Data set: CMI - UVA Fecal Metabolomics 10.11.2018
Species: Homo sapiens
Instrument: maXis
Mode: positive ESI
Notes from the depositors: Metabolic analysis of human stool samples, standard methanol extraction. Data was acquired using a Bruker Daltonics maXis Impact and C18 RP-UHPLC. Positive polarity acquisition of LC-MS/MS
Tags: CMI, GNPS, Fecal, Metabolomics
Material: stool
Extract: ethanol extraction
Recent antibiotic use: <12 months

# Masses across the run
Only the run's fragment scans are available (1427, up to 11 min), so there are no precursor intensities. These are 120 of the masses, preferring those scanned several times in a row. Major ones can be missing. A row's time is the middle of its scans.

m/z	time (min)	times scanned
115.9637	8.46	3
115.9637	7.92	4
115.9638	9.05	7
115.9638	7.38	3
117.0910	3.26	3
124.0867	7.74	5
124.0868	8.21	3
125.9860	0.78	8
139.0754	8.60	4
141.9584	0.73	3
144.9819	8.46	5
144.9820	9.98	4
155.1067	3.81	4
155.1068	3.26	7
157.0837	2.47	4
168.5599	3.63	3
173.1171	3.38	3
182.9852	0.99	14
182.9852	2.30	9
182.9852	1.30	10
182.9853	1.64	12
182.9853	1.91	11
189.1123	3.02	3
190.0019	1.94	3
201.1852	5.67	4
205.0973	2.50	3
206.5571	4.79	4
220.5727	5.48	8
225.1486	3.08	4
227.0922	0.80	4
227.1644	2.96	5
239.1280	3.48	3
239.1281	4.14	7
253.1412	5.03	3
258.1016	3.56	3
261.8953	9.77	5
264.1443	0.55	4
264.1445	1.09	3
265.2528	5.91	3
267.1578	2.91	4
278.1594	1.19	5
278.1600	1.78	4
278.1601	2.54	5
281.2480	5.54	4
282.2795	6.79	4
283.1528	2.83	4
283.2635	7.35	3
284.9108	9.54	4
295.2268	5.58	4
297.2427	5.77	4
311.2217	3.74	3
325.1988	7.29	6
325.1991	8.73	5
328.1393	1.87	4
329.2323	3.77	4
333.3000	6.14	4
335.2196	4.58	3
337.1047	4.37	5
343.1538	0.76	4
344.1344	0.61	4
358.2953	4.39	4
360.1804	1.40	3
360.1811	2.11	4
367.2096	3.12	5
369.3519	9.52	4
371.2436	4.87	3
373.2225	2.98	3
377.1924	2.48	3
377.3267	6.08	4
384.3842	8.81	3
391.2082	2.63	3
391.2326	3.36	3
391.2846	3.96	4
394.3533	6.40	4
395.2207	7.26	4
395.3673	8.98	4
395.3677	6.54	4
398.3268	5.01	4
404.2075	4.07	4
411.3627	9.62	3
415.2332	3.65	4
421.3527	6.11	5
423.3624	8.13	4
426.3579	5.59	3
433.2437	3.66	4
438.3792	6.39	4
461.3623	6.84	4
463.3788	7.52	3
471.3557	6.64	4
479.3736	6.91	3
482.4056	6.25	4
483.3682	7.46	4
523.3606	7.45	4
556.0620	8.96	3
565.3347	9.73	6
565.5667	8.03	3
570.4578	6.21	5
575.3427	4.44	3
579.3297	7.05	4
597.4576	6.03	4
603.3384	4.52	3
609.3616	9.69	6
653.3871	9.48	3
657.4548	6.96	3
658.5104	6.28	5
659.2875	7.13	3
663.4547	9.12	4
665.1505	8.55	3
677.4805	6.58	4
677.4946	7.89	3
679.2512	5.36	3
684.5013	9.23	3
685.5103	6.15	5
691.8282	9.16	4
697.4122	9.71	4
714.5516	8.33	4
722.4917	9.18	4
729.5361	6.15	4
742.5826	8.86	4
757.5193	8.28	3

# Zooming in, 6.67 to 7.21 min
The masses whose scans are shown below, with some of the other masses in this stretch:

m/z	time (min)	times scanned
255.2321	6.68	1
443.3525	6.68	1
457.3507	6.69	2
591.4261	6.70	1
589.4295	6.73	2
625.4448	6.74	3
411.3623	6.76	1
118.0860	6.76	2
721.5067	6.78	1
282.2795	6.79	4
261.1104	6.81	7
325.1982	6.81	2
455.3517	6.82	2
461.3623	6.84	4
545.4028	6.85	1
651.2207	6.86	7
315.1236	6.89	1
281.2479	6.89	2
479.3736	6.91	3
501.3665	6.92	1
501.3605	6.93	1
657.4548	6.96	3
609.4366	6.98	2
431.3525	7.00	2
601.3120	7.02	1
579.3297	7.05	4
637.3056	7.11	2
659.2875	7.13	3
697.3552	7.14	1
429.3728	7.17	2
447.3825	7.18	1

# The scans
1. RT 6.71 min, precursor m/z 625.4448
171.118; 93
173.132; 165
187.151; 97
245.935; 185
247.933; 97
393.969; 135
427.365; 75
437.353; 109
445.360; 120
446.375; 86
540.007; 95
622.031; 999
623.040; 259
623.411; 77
Fragments with one fitting formula: 173.132 C13H17+. Formula: undetermined. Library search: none.

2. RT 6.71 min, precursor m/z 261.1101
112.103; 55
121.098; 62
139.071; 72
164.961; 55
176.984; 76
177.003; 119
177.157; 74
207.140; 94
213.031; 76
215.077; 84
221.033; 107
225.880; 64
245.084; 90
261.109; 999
Ion formula probably C13H18NaO4+. A better scan would help confirm this.

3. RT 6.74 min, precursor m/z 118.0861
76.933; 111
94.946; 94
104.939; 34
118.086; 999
Ion formula C5H12NO2+; adduct and structure open. A better scan would help confirm this.

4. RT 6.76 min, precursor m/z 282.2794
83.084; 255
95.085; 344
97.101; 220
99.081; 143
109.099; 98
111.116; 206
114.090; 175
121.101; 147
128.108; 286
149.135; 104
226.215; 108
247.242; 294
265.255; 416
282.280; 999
Ion formula C18H36NO+; adduct and structure open.

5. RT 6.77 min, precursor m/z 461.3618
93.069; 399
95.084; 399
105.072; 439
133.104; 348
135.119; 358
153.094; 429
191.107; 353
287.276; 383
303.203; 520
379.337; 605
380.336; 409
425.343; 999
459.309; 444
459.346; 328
Ion formula C29H49O4+; adduct and structure open. A better scan would help confirm this. Some main peaks are unassigned, so the spectrum may be mixed.

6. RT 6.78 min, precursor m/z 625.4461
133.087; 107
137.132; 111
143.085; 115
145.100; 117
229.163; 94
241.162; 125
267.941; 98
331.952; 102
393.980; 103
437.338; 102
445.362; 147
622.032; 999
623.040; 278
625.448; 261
Fragments with one fitting formula: 143.085 C11H11+, 137.132 C10H17+. Formula: undetermined. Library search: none.

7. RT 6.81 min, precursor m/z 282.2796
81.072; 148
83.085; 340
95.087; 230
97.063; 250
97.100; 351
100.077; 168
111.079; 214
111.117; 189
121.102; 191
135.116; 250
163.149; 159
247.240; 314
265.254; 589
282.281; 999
Losses from the precursor: NH3 to 265.254. Fragments with one fitting formula: 111.117 C8H15+, 83.085 C6H11+. Formula: undetermined. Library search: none.

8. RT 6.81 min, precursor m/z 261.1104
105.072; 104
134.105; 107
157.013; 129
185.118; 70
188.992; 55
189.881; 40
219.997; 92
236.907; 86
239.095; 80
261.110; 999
Ion formula probably C13H18NaO4+. A better scan would help confirm this.

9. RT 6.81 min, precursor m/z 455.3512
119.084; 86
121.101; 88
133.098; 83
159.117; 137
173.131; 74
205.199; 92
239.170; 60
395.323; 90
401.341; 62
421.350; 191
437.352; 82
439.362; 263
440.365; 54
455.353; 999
Ion formula C30H47O3+; adduct and structure open. A better scan would help confirm this.

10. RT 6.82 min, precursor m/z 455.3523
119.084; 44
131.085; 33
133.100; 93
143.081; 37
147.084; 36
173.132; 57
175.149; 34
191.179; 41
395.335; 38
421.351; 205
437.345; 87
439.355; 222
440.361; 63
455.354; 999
Ion formula C30H47O3+; adduct and structure open.

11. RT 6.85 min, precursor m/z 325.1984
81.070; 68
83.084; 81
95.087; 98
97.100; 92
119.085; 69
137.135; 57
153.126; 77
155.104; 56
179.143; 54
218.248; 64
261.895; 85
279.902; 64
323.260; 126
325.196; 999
Ion formula probably C16H30NaO5+. A better scan would help confirm this.

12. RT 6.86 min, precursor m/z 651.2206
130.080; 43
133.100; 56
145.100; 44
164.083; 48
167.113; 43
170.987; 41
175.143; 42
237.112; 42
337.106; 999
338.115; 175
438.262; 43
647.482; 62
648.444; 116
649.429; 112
Ion formula probably C36H36NaO10+. (p = 0.68).
Peaks:
338.115 C20H18O5+•
337.106 C20H17O5+
237.112 C13H17O4+
145.100 C11H13+
133.100 C10H13+

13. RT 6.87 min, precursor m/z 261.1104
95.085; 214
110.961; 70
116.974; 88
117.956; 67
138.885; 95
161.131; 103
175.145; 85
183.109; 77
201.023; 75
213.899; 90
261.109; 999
Ion formula probably C13H18NaO4+. A better scan would help confirm this.

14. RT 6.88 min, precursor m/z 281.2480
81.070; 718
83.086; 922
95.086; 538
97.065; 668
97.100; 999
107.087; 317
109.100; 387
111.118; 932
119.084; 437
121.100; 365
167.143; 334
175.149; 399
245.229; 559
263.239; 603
Ion formula C18H33O2+; adduct and structure open. (p = 0.98). Likely class: Fatty Acyls. A better scan would help confirm this.
Peaks:
167.143 C11H19O+
121.100 C9H13+
119.084 C9H11+
109.100 C8H13+
97.100 C7H13+
97.065 C6H9O+
95.086 C7H11+
83.086 C6H11+
81.070 C6H9+

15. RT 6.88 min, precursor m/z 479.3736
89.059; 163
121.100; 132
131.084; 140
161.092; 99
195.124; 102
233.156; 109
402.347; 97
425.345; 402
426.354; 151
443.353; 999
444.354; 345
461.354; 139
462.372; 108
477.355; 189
Ion formula C29H51O5+; adduct and structure open.

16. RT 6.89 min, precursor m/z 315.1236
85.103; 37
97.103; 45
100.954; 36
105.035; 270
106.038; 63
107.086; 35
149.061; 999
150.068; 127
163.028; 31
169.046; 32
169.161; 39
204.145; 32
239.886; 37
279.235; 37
Ion formula C18H19O5+; adduct and structure open. A better scan would help confirm this.

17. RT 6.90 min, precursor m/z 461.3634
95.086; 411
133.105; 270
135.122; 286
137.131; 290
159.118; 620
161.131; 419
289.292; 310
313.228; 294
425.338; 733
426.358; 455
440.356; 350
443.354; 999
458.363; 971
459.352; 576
Ion formula probably C29H49O4+. Some main peaks are unassigned, so the spectrum may be mixed.

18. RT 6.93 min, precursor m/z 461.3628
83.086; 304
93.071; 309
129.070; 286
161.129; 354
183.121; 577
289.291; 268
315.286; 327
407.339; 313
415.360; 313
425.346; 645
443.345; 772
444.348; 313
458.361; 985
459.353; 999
Ion formula probably C29H49O4+. Some main peaks are unassigned, so the spectrum may be mixed.

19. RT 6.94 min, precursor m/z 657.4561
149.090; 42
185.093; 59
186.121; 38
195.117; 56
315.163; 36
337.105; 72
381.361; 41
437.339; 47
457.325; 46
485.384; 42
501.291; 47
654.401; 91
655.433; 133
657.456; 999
Formula: undetermined. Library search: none.

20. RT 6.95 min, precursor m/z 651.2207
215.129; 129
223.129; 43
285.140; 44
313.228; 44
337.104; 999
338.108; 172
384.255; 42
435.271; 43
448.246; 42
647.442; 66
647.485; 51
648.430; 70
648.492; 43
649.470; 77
Ion formula probably C36H36NaO10+. (p = 0.81).
Peaks:
337.104 C18H18NaO5+
223.129 C11H20NaO3+

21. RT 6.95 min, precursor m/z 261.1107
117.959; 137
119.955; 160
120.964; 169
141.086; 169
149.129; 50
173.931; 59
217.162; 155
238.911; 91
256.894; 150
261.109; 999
Ion formula probably C13H18NaO4+. A better scan would help confirm this.

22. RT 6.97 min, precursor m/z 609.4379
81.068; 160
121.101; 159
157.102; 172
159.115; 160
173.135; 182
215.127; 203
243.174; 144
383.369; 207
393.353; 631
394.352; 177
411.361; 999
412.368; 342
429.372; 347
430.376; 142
Ion formula probably C35H61O8+. A better scan would help confirm this. (p = 0.88).
Peaks:
429.372 C29H49O2+
412.368 C29H48O+•
411.361 C29H47O+
243.174 C17H23O+
215.127 C11H19O4+
121.101 C9H13+

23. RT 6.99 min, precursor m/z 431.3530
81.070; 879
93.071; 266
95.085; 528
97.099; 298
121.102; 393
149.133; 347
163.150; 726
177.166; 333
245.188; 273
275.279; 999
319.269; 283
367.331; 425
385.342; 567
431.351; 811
Ion formula probably C28H47O3+. Some main peaks are unassigned, so the spectrum may be mixed.

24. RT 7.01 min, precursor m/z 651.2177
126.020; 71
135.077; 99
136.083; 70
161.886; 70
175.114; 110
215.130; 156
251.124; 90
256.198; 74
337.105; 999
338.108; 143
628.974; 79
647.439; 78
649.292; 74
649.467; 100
Ion formula probably C36H36NaO10+. A better scan would help confirm this. (p = 0.77).
Peaks:
251.124 C12H20NaO4+
135.077 C7H12NaO+

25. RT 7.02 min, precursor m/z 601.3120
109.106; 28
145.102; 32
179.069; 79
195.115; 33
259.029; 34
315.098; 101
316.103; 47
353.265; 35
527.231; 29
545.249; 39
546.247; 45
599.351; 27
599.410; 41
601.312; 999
Ion C28H51NaO10P+, likely [M+Na]+ of C28H51O10P; structure open. Another ion of the same compound would help confirm this. (p = 0.78).
Peaks:
601.312 precursor
545.249 C24H43NaO10P+ (C4H8 lost)
353.265 C19H38NaO4+
179.069 C10H11O3+
145.102 C11H13+

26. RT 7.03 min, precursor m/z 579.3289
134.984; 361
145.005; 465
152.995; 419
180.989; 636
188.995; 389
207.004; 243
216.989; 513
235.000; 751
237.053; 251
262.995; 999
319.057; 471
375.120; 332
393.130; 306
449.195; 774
Comes out with scan 25, and together they fit one molecule, C28H51O10P, as [M+Na]+ there and [M+H]+ here. So this ion is probably C28H52O10P+.
Peaks:
393.130 C16H26O9P+
262.995 C8H8O8P+
235.000 C7H8O7P+
216.989 C7H6O6P+
207.004 C6H8O6P+
188.995 C6H6O5P+
180.989 C4H6O6P+
152.995 C3H6O5P+
145.005 C5H6O3P+
134.984 C3H4O4P+

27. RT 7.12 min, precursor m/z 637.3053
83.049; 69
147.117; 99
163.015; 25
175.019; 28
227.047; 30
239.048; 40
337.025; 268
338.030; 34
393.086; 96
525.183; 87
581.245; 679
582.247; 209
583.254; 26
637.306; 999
Ion formula probably C33H51O8P2+.

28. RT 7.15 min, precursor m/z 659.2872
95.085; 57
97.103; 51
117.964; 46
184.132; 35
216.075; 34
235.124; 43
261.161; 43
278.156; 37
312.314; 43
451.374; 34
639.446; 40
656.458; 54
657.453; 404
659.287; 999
Ion formula probably C33H50NaO8P2+. Another ion of the same compound would help confirm this.

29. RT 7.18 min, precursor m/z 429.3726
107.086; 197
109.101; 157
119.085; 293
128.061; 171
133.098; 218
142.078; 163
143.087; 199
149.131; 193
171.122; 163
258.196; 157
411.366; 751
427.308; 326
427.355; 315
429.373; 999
Ion formula C29H49O2+; adduct and structure open.

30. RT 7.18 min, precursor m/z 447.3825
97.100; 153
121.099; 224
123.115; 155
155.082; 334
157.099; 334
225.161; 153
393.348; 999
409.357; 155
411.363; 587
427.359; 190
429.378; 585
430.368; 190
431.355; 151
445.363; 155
Ion formula probably C29H51O3+.

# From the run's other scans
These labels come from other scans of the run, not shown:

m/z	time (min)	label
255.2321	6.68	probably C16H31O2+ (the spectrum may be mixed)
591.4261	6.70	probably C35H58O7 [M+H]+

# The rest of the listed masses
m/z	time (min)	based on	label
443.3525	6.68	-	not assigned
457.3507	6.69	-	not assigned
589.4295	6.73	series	probably a PEG-type polymer or detergent, in a series with steps of C2H4O
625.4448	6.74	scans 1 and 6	not assigned
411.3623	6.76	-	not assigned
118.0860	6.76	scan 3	probably C5H12NO2+
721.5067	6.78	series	probably a PEG-type polymer or detergent, in a series with steps of C2H4O
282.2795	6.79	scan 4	probably C18H36NO+
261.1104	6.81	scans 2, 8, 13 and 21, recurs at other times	tentatively C13H18NaO4+ (perhaps background, or a peak's tail)
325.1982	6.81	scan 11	tentatively C16H30NaO5+
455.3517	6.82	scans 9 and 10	probably C30H47O3+
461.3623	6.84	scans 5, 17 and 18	probably C29H49O4+ (the spectrum may be mixed)
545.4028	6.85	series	probably a PEG-type polymer or detergent, in a series with steps of C2H4O
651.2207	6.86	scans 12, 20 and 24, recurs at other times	tentatively C36H36NaO10+ (perhaps background, or a peak's tail)
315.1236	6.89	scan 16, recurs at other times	probably C18H19O5+ (perhaps background, or a peak's tail)
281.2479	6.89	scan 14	probably C18H33O2+
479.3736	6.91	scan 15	probably C29H51O5+
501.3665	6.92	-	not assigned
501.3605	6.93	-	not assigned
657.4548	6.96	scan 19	not assigned
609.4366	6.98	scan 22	tentatively C35H61O8+
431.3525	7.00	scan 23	tentatively C28H47O3+ (the spectrum may be mixed)
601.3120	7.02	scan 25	probably C28H51O10P [M+Na]+
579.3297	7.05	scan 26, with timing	probably [M+H]+ of the molecule that gives 601.3120 (C28H51O10P)
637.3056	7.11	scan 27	tentatively C33H51O8P2+
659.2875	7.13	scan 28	tentatively C33H50NaO8P2+
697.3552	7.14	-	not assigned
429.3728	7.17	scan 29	probably C29H49O2+
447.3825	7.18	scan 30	tentatively C29H51O3+

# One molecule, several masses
- At 7.02 min, 2 masses probably come from one molecule, C28H51O10P: 601.3120 [M+Na]+ and 579.3297 [M+H]+.